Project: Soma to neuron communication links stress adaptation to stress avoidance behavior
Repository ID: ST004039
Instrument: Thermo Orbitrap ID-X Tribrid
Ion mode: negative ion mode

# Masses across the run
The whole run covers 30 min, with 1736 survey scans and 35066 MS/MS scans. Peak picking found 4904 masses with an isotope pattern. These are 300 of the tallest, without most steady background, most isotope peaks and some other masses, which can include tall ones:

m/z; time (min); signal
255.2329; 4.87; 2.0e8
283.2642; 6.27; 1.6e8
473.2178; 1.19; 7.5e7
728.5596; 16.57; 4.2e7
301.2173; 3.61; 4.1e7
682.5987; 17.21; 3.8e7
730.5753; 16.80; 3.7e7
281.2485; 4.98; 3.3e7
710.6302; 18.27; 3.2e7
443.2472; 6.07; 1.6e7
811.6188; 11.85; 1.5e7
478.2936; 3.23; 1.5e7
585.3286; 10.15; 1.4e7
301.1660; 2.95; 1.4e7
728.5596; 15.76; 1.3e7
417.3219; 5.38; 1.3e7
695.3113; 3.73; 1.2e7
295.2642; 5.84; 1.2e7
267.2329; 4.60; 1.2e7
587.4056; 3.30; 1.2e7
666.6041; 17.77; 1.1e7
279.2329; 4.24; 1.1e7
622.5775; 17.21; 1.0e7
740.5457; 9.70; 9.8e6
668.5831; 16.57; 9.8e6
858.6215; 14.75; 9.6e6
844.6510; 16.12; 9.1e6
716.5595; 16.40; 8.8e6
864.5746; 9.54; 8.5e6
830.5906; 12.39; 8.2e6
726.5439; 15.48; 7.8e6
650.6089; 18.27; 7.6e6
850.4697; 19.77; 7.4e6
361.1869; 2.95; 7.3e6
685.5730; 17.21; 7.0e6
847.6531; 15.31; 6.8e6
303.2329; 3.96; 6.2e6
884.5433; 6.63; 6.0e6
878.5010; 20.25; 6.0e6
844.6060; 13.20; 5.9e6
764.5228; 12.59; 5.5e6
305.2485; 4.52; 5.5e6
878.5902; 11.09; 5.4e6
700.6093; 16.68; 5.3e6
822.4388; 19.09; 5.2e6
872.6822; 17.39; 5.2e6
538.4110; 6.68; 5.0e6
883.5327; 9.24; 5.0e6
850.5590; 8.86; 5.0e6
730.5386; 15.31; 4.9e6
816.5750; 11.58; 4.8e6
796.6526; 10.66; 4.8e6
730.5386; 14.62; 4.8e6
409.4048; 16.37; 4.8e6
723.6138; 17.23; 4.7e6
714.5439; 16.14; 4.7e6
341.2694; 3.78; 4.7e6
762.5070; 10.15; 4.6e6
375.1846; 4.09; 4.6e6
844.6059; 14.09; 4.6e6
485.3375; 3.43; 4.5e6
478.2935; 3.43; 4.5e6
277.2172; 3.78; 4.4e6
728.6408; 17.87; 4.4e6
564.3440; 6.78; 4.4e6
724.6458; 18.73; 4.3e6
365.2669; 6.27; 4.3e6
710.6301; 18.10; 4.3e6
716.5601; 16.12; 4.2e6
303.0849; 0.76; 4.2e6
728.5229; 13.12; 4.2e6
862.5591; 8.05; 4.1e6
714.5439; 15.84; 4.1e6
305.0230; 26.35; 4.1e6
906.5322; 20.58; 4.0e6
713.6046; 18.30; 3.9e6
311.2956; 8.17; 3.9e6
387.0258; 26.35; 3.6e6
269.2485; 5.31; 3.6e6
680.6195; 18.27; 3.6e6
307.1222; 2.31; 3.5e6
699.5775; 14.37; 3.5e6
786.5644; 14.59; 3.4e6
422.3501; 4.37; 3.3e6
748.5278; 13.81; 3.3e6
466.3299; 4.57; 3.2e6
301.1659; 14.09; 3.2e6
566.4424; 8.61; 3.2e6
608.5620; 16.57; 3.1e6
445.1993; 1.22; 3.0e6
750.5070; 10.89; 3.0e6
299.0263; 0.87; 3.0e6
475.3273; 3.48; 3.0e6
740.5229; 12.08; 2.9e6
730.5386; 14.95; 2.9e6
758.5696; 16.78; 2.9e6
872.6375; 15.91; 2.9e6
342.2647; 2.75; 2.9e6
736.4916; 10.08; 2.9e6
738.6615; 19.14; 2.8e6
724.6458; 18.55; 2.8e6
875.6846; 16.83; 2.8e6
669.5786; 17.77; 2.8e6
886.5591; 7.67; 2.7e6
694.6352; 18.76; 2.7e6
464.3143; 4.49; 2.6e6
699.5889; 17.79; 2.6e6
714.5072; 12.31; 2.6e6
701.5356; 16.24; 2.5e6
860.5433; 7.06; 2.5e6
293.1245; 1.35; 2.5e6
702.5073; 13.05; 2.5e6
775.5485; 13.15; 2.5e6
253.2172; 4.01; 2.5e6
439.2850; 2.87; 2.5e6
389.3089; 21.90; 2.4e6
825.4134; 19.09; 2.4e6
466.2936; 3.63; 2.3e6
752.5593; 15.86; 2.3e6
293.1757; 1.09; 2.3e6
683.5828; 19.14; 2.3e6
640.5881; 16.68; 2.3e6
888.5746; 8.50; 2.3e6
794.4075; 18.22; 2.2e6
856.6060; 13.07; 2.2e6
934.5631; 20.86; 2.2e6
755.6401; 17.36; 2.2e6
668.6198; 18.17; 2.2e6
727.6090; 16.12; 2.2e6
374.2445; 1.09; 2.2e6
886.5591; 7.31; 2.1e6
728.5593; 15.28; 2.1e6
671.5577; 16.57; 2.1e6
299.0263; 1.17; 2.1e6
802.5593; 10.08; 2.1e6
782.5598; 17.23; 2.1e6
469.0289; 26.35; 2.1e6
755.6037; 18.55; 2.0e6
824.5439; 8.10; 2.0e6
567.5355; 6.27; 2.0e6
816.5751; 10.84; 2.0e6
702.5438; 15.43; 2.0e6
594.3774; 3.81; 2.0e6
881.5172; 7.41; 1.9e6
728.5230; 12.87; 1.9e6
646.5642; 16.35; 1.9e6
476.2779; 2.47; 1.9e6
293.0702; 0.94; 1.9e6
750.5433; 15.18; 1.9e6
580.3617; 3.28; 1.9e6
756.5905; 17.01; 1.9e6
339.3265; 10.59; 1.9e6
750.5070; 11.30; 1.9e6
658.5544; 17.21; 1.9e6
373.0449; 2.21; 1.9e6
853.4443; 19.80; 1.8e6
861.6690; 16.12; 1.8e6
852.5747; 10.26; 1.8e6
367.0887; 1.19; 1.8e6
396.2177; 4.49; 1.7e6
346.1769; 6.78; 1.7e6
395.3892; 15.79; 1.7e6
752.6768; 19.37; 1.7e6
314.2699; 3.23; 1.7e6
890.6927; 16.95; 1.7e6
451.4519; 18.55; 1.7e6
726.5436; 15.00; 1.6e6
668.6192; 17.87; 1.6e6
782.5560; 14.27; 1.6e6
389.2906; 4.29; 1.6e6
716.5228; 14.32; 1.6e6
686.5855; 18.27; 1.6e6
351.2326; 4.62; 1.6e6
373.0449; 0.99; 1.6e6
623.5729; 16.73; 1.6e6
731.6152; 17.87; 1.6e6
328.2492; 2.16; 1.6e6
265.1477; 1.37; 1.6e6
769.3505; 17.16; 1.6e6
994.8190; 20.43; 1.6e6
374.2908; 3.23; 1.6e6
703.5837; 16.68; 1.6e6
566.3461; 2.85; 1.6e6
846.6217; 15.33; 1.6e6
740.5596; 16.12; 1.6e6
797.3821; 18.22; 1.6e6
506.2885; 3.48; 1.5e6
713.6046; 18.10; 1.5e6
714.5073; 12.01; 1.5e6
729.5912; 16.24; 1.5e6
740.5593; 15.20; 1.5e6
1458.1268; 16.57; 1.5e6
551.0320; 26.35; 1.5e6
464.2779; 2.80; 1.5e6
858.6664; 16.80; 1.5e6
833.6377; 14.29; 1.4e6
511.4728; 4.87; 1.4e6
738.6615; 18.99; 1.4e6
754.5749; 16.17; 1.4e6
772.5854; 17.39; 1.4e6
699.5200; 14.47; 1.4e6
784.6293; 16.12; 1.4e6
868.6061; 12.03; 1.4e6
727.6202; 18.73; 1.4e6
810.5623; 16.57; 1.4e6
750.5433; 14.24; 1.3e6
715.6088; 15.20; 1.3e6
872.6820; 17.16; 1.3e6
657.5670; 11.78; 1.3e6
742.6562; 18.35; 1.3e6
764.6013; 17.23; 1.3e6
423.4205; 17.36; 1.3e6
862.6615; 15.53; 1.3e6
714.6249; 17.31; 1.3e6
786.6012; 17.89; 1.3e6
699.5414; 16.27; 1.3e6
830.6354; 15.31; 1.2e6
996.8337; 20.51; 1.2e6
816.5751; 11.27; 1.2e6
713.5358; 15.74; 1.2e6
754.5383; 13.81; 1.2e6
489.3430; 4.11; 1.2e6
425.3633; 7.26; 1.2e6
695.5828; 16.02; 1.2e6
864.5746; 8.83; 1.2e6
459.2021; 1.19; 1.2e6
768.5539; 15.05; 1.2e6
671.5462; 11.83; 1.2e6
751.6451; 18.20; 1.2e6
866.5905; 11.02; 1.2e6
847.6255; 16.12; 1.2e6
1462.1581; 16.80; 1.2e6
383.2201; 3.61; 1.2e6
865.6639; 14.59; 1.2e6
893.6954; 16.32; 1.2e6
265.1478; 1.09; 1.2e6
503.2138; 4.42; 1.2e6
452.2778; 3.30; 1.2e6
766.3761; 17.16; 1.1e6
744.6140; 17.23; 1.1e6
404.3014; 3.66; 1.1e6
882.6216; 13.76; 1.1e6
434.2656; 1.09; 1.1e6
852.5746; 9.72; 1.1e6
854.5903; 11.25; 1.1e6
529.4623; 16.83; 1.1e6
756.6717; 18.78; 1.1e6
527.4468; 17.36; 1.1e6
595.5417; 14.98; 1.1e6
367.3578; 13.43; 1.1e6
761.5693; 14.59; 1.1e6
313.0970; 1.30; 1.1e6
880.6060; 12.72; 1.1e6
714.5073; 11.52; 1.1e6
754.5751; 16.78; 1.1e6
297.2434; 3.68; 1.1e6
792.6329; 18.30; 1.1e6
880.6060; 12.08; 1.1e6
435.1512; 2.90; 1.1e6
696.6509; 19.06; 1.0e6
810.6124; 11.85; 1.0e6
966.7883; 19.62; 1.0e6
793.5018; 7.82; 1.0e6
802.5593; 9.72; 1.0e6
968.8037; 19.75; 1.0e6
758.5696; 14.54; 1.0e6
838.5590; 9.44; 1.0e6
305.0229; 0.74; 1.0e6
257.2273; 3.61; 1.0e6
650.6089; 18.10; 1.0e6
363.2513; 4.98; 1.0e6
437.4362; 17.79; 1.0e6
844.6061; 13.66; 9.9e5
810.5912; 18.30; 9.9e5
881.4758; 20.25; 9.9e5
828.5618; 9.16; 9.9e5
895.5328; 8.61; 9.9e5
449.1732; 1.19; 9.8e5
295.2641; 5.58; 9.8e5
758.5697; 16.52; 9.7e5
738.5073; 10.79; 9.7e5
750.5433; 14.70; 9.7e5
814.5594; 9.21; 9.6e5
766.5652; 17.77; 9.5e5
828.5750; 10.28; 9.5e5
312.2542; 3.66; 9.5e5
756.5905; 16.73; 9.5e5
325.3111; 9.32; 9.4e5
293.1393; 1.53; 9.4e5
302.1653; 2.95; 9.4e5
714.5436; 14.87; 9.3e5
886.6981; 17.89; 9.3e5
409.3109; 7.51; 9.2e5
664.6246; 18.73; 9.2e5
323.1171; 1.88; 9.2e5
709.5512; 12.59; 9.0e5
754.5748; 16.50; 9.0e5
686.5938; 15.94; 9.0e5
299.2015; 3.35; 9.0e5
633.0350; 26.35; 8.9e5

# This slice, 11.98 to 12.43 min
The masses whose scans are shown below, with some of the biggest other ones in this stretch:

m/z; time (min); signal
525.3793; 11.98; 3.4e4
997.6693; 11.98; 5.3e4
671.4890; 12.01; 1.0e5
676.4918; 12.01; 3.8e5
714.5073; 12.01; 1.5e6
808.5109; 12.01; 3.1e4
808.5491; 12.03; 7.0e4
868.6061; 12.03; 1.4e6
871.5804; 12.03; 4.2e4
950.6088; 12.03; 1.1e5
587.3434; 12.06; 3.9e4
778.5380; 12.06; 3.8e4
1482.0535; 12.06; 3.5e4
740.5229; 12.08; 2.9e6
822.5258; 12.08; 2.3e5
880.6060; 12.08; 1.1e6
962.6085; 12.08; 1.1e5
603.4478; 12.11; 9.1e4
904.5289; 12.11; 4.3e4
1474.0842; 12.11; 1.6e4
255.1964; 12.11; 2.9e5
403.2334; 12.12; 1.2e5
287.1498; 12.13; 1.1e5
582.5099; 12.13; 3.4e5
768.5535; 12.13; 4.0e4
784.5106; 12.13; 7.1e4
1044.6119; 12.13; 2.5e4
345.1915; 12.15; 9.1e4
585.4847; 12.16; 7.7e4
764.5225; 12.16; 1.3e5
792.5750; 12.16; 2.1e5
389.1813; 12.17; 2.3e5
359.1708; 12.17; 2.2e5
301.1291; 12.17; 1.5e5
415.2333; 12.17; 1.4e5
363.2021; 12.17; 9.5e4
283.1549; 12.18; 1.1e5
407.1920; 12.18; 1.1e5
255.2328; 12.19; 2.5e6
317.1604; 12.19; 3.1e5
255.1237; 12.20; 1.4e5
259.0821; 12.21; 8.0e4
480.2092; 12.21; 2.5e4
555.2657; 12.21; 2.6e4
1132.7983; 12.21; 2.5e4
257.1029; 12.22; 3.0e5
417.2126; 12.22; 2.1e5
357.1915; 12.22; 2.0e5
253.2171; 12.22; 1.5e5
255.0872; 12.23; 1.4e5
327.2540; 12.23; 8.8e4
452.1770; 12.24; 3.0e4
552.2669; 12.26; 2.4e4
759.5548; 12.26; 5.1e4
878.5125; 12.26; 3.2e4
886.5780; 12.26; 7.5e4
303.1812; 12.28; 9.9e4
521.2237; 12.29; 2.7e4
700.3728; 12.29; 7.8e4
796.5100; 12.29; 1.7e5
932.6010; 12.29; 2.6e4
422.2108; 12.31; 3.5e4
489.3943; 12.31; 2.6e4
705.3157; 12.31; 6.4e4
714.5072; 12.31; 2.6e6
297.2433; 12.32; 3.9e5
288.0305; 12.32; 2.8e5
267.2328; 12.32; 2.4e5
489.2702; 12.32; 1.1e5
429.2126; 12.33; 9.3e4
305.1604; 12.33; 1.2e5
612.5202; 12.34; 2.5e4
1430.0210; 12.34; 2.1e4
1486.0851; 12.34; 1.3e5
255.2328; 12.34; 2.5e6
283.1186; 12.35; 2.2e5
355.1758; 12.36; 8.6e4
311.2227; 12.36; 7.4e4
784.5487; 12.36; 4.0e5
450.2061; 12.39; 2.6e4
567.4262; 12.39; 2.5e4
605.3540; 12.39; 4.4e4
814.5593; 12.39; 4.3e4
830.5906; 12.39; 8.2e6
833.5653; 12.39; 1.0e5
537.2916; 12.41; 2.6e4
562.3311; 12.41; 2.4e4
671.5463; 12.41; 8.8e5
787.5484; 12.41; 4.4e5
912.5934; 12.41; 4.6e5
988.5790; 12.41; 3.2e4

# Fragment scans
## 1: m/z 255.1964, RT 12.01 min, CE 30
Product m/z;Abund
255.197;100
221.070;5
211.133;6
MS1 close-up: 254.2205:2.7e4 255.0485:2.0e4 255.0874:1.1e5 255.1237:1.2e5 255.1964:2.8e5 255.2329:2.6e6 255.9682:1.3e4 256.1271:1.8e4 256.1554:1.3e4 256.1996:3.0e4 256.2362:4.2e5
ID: Ion formula C15H27O3-; adduct and structure open. A better scan would help confirm this. The spectrum may be mixed.

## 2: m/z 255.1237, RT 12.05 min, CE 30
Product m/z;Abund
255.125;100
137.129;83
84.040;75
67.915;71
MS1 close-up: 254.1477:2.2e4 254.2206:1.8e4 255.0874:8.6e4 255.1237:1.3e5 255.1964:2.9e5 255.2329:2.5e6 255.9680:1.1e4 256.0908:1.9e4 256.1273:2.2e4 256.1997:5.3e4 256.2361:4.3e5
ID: Best ion formula, uncertain: C13H19O5-. A better scan would help confirm this. The spectrum may be mixed.

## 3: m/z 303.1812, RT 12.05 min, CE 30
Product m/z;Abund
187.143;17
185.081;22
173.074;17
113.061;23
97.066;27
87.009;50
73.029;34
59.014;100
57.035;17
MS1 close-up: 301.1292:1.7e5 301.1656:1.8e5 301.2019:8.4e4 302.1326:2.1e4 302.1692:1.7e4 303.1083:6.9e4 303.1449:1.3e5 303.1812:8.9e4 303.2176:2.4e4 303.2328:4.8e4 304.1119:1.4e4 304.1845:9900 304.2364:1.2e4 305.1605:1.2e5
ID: Best ion formula, uncertain: C15H27O6-. The spectrum may be mixed.

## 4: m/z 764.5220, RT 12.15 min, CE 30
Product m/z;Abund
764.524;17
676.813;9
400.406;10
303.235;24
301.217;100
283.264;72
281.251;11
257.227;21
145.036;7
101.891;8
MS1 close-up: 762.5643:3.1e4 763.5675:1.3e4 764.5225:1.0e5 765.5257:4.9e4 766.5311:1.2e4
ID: Likely formula C43H76NO8P ([M-H]-, ion C43H75NO8P-). Class: Glycerophospholipids.

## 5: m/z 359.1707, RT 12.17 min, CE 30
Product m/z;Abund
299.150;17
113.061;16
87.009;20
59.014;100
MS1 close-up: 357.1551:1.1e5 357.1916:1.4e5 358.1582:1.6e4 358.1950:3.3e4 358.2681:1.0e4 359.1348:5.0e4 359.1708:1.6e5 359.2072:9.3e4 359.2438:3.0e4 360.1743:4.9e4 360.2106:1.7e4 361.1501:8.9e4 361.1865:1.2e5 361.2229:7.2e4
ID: Ion formula C17H27O8-; adduct and structure open.

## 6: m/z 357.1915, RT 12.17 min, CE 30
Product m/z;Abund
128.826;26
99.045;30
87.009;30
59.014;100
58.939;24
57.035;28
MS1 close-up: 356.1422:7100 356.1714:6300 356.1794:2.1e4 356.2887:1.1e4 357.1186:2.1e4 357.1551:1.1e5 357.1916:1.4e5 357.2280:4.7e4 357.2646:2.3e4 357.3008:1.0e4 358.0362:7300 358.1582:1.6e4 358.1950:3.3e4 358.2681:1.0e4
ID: Ion formula C18H29O7-; adduct and structure open.

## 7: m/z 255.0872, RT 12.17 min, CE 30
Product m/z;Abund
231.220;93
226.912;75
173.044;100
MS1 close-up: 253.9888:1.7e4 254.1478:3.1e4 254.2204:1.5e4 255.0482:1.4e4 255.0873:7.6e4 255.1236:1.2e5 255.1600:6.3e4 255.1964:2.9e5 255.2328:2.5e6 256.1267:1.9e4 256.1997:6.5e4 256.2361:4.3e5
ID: Best ion formula, uncertain: C12H15O6-. The spectrum may be mixed.

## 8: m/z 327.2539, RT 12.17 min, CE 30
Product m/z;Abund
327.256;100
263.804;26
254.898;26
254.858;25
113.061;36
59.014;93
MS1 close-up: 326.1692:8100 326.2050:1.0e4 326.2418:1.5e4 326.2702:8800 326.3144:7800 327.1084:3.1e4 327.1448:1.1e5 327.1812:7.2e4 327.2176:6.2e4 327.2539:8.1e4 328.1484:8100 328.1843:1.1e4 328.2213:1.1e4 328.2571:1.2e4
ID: Ion formula C19H35O4-; adduct and structure open.

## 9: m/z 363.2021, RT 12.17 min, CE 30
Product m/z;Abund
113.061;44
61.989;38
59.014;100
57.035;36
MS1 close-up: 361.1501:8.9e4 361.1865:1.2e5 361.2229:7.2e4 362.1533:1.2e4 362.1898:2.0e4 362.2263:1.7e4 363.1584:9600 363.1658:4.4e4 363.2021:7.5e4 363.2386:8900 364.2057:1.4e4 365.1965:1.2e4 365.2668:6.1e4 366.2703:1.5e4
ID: Best ion formula, uncertain: C17H31O8-.

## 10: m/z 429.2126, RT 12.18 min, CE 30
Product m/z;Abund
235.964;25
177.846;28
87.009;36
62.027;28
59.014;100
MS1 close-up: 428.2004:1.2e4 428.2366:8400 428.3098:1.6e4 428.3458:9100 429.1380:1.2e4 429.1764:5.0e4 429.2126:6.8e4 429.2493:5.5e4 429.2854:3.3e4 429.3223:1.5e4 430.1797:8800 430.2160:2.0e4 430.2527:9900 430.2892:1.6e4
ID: Best ion formula, uncertain: C21H33O9-. A better scan would help confirm this. The spectrum may be mixed.

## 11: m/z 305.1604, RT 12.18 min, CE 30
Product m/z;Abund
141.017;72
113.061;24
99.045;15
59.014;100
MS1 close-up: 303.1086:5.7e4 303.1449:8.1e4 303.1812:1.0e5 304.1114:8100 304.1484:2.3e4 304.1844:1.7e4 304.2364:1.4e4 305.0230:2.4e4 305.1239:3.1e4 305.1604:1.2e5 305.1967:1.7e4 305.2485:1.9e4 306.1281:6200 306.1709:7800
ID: Best ion formula, uncertain: C14H25O7-. A better scan would help confirm this.

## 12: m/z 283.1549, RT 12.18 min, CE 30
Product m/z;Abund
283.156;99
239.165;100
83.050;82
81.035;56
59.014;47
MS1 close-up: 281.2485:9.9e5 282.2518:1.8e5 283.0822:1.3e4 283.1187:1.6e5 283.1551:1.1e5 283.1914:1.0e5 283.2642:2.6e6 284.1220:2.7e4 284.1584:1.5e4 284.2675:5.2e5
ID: Mass differences fit CO2 to 239.165. Likely formula C15H24O5 ([M-H]-, ion C15H23O5-). The spectrum may be mixed.

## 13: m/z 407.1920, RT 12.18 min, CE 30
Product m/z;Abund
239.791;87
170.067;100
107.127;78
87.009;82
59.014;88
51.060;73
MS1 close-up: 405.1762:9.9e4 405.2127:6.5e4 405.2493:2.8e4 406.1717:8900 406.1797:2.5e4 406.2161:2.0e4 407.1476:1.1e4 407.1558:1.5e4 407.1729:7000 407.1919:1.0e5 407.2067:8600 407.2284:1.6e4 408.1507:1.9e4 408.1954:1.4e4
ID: Best ion formula, uncertain: C18H31O10-. Another ion of the same compound would help confirm this. Much of the strong signal is not assigned to this ion.

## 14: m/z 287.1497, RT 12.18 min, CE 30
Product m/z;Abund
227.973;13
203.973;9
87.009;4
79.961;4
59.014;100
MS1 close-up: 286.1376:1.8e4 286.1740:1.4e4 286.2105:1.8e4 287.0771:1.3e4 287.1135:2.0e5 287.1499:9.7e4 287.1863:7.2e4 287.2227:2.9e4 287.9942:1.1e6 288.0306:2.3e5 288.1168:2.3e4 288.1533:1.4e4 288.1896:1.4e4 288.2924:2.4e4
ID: Best ion formula, uncertain: C14H23O6-. The spectrum may be mixed.

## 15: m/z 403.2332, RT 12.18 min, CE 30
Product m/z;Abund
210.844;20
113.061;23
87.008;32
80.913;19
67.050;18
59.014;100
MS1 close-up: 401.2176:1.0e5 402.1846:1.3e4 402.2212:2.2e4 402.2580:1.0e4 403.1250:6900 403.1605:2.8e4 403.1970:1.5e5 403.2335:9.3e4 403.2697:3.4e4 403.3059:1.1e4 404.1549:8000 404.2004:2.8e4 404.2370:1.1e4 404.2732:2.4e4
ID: Ion formula C20H35O8-; adduct and structure open.

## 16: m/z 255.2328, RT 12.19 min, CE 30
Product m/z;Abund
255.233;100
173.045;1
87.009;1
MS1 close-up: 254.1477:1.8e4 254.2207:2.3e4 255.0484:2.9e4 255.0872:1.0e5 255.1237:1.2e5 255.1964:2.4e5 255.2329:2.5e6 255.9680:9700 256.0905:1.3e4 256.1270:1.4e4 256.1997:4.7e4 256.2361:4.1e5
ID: Best ion formula, uncertain: C16H31O2-. A better scan would help confirm this.

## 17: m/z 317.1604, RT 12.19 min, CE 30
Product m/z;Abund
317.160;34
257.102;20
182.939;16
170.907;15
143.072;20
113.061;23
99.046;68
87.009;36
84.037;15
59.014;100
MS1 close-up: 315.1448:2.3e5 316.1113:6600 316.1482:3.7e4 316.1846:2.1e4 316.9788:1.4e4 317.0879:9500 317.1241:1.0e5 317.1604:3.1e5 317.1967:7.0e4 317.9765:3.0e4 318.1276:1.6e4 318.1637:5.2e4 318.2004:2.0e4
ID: Ion formula C15H25O7-; adduct and structure open.

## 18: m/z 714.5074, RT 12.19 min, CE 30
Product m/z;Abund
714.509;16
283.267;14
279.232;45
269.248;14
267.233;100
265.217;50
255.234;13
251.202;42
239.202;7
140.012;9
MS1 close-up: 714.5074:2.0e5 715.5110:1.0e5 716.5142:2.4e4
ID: Fragments are those of a phosphatidylethanolamine. Mass fits PE 17:1_17:1, C39H74NO8P, as [M-H]-.

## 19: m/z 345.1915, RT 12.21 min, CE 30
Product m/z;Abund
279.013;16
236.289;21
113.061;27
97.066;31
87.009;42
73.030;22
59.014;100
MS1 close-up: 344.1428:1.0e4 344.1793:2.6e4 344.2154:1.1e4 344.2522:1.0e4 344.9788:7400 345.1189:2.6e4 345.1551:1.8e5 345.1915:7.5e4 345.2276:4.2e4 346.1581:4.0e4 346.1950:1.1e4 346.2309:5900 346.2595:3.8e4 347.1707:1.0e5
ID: Ion formula C17H29O7-; adduct and structure open.

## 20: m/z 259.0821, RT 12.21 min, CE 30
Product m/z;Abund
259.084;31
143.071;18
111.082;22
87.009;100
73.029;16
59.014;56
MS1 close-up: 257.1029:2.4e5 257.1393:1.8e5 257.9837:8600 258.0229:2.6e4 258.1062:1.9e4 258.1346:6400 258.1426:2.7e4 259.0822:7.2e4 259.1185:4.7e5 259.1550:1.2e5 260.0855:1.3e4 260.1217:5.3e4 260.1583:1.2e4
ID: Ion formula C11H15O7-; adduct and structure open.

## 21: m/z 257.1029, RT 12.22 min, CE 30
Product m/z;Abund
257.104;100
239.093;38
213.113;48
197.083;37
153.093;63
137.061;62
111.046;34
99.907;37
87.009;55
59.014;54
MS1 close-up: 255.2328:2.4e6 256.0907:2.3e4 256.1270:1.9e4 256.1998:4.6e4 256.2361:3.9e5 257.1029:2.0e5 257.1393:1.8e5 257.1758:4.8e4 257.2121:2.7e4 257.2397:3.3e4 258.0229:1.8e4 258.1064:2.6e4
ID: Ion formula C12H17O6-; adduct and structure open.

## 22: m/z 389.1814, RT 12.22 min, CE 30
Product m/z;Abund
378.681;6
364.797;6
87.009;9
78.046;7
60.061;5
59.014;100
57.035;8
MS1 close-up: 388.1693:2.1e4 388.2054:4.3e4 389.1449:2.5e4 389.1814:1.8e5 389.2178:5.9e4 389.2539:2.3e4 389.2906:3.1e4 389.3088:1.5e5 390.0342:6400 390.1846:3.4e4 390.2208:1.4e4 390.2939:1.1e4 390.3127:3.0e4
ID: Ion formula C18H29O9-; adduct and structure open.

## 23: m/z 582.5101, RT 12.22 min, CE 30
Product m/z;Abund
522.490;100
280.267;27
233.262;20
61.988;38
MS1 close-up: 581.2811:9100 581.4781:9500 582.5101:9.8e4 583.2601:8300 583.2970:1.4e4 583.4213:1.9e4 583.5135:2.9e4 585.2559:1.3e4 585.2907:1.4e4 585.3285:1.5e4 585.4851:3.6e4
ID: Ion formula C35H68NO5-; adduct and structure open. Class: Sphingolipids.

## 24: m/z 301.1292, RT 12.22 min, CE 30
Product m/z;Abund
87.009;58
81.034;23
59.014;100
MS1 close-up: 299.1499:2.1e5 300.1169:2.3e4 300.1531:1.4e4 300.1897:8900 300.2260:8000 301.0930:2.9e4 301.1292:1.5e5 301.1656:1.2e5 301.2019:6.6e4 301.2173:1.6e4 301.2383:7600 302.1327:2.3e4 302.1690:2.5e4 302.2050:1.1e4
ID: Ion formula C14H21O7-; adduct and structure open.

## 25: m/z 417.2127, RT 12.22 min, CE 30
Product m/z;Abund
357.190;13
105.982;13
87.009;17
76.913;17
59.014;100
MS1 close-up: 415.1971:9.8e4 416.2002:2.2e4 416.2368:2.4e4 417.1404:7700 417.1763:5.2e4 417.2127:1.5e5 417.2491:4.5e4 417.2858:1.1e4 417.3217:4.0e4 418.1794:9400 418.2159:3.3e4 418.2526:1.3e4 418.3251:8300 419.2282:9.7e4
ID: Ion formula C20H33O9-; adduct and structure open.

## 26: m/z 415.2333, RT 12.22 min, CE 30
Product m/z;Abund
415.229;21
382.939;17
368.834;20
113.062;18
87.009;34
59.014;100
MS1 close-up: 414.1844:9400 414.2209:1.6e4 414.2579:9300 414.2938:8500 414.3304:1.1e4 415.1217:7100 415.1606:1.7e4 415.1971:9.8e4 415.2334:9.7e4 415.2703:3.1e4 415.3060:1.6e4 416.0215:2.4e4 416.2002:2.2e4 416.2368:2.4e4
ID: Ion formula C21H35O8-; adduct and structure open.

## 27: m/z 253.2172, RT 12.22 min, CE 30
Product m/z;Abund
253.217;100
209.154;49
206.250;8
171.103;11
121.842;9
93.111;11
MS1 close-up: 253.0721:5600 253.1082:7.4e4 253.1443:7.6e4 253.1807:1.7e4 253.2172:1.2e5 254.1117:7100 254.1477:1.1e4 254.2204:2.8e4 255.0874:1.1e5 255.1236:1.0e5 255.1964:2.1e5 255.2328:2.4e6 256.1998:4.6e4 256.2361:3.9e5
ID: Ion formula C16H29O2-; adduct and structure open. Possibly formed in the source.

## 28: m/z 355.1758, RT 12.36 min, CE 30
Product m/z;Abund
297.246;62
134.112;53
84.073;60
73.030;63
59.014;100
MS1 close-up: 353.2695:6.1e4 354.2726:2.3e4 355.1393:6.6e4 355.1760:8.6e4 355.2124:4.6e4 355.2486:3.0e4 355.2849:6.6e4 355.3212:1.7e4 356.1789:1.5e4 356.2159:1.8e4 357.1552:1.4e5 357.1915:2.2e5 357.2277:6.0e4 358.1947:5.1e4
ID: Best ion formula, uncertain: C18H27O7-. The spectrum may be mixed.

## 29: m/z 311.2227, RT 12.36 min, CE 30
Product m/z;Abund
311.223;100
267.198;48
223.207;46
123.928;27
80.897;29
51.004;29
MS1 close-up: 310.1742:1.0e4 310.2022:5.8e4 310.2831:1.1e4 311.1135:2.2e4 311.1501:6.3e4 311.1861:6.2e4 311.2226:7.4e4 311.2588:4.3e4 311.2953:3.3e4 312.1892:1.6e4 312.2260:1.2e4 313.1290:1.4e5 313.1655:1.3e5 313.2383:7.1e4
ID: Ion formula C18H31O4-; adduct and structure open. A better scan would help confirm this. The spectrum may be mixed.

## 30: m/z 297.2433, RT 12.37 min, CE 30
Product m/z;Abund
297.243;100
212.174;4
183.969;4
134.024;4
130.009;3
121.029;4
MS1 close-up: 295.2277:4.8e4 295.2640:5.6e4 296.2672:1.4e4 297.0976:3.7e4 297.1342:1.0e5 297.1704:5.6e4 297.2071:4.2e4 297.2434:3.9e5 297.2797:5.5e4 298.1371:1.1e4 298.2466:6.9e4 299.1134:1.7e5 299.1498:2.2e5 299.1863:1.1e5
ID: Best ion formula, uncertain: C18H33O3-.

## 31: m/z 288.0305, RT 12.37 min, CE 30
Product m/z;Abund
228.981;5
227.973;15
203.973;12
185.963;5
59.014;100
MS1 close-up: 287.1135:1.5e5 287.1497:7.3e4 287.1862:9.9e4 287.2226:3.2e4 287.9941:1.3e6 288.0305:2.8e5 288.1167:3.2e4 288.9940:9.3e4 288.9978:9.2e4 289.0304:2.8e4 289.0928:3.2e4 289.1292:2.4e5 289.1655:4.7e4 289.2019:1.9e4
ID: Tentative formulas, best first: C11H12Cl2N3O2- 0.77. If right, neutral C11H13Cl2N3O2, [M-H]-. The spectrum may be mixed.

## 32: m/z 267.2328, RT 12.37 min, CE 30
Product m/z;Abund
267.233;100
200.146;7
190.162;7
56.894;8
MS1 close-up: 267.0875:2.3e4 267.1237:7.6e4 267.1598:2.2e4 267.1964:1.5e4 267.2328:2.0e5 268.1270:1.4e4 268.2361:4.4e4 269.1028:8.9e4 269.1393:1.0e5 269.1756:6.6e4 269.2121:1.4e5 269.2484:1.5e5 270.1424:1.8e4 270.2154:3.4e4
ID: Ion formula C17H31O2-; adduct and structure open. A better scan would help confirm this.

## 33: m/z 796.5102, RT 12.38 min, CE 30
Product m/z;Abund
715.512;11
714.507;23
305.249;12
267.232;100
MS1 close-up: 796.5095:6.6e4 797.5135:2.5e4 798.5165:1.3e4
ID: Elutes with scan 18, and together they fit one molecule, C39H74NO8P, as [M-H]- there and [M-H+CH3COONa]- here. So this ion is probably C41H76NNaO10P-.

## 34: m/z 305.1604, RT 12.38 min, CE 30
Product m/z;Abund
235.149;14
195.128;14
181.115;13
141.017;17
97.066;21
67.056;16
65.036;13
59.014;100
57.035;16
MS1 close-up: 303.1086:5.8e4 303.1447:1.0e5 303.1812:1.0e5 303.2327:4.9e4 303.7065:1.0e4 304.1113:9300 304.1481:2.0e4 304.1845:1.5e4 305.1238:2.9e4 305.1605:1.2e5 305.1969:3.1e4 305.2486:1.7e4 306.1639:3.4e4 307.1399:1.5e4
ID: Best ion formula, uncertain: C14H25O7-.

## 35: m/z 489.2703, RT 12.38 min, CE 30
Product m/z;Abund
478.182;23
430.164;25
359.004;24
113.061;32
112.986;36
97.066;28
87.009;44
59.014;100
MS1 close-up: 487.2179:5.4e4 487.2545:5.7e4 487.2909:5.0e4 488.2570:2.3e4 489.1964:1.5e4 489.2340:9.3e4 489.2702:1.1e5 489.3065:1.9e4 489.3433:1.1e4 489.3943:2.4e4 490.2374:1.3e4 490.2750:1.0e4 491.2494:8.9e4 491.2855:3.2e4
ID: Best ion formula, uncertain: C24H41O10-. The spectrum may be mixed.

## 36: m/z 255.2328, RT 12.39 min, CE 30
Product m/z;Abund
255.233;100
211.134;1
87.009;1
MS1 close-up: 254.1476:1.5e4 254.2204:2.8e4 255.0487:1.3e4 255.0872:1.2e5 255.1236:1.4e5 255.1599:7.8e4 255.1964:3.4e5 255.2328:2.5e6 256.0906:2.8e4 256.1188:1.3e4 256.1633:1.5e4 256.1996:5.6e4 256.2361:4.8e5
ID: Best ion formula, uncertain: C16H31O2-. A better scan would help confirm this.

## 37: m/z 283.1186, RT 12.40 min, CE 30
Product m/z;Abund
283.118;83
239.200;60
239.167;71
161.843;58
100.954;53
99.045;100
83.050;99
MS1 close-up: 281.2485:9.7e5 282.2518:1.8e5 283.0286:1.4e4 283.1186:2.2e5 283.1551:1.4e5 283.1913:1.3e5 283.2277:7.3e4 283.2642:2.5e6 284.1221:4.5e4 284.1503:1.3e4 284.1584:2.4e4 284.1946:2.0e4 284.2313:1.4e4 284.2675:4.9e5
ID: Best ion formula, uncertain: C14H19O6-. A better scan would help confirm this. The spectrum may be mixed.

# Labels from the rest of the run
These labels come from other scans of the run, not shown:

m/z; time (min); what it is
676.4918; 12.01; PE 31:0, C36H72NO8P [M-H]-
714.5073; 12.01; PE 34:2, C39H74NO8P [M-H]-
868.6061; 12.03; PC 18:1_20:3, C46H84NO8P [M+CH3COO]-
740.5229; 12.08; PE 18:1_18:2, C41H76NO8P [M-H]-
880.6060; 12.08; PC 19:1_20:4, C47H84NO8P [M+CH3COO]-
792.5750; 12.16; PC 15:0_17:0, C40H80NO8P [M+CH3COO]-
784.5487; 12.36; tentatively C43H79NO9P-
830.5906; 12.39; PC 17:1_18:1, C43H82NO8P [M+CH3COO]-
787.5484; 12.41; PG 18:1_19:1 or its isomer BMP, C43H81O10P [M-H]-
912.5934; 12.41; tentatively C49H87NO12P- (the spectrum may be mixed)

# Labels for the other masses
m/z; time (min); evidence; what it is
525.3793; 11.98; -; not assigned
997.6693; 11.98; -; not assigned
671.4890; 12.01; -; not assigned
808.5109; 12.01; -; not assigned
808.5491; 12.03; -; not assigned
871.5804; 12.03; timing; probably [M+NO3]- of the molecule that gives 868.6061 (PC 18:1_20:3)
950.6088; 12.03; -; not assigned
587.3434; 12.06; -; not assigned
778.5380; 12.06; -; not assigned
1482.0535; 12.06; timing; probably [2M-H]- of the molecule that gives 740.5229 (PE 18:1_18:2)
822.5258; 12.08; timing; probably [M-H+CH3COONa]- of the molecule that gives 740.5229 (PE 18:1_18:2)
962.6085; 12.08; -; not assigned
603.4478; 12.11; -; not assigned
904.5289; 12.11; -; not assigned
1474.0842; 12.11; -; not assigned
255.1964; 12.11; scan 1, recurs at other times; probably C15H27O3- (the spectrum may be mixed) (perhaps background, or a peak's tail)
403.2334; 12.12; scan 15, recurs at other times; C20H35O8- (perhaps background, or a peak's tail)
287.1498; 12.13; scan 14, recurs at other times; tentatively C14H23O6- (the spectrum may be mixed) (perhaps background, or a peak's tail)
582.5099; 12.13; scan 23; C35H68NO5-
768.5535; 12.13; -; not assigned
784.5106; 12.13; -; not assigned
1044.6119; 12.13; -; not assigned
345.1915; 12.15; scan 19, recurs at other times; C17H29O7- (perhaps background, or a peak's tail)
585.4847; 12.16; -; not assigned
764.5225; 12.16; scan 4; probably C43H76NO8P [M-H]-
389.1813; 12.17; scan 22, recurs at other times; C18H29O9- (perhaps background, or a peak's tail)
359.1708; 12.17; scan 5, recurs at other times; C17H27O8- (perhaps background, or a peak's tail)
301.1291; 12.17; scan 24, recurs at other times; C14H21O7- (perhaps background, or a peak's tail)
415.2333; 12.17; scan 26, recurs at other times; C21H35O8- (perhaps background, or a peak's tail)
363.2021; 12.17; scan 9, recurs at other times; tentatively C17H31O8- (perhaps background, or a peak's tail)
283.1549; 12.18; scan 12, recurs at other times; probably C15H24O5 [M-H]- (the spectrum may be mixed) (perhaps background, or a peak's tail)
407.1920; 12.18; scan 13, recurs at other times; tentatively C18H31O10- (the spectrum may be mixed) (perhaps background, or a peak's tail)
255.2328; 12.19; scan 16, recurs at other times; tentatively C16H31O2- (perhaps background, or a peak's tail)
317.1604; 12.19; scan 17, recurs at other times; C15H25O7- (perhaps background, or a peak's tail)
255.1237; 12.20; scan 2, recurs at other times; tentatively C13H19O5- (the spectrum may be mixed) (perhaps background, or a peak's tail)
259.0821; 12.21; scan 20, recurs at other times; C11H15O7- (perhaps background, or a peak's tail)
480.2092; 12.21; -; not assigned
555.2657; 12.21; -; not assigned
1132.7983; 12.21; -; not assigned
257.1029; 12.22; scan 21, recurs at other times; C12H17O6- (perhaps background, or a peak's tail)
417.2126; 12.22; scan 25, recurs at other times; C20H33O9- (perhaps background, or a peak's tail)
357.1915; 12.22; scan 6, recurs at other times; C18H29O7- (perhaps background, or a peak's tail)
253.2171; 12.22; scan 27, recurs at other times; C16H29O2- (perhaps background, or a peak's tail)
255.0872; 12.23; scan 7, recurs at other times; tentatively C12H15O6- (the spectrum may be mixed) (perhaps background, or a peak's tail)
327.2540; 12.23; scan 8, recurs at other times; C19H35O4- (perhaps background, or a peak's tail)
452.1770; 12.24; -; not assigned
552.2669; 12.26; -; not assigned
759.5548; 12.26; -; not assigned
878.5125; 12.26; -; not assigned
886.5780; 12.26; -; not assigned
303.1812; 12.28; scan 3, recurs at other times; tentatively C15H27O6- (the spectrum may be mixed) (perhaps background, or a peak's tail)
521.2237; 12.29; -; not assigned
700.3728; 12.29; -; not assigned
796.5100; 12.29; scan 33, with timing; probably [M-H+CH3COONa]- of the molecule that gives 714.5072 (PE 17:1_17:1)
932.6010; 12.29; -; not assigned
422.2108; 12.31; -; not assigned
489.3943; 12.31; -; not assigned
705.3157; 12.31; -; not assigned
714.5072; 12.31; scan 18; PE 17:1_17:1, C39H74NO8P [M-H]-
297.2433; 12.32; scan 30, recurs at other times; tentatively C18H33O3- (perhaps background, or a peak's tail)
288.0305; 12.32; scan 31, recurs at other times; not assigned (perhaps background, or a peak's tail)
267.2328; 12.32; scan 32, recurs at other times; probably C17H31O2- (perhaps background, or a peak's tail)
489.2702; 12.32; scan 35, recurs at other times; tentatively C24H41O10- (the spectrum may be mixed) (perhaps background, or a peak's tail)
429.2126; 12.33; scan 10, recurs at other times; tentatively C21H33O9- (the spectrum may be mixed) (perhaps background, or a peak's tail)
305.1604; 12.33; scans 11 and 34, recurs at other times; tentatively C14H25O7- (perhaps background, or a peak's tail)
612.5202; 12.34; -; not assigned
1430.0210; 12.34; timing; probably [2M-H]- of the molecule that gives 714.5072 (PE 17:1_17:1)
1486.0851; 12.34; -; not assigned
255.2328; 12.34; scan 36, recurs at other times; tentatively C16H31O2- (perhaps background, or a peak's tail)
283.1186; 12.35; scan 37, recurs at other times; tentatively C14H19O6- (the spectrum may be mixed) (perhaps background, or a peak's tail)
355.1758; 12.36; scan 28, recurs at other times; tentatively C18H27O7- (the spectrum may be mixed) (perhaps background, or a peak's tail)
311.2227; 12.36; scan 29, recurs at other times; probably C18H31O4- (the spectrum may be mixed) (perhaps background, or a peak's tail)
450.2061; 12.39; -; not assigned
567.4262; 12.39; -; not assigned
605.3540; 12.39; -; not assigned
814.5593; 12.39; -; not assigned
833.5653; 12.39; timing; probably [M+NO3]- of the molecule that gives 830.5906 (PC 17:1_18:1)
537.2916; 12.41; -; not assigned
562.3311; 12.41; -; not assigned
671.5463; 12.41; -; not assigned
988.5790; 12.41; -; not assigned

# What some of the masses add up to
- At 12.03 min, 2 masses probably come from one molecule, PC 18:1_20:3 (C46H84NO8P): 868.6061 [M+CH3COO]- and 871.5804 [M+NO3]-.
- At 12.08 min, 3 masses probably come from one molecule, PE 18:1_18:2 (C41H76NO8P): 740.5229 [M-H]-, 822.5258 [M-H+CH3COONa]- and 1482.0535 [2M-H]-.
- At 12.31 min, 3 masses probably come from one molecule, PE 17:1_17:1 (C39H74NO8P): 714.5072 [M-H]-, 796.5100 [M-H+CH3COONa]- and 1430.0210 [2M-H]-.
- At 12.39 min, 2 masses probably come from one molecule, PC 17:1_18:1 (C43H82NO8P): 830.5906 [M+CH3COO]- and 833.5653 [M+NO3]-.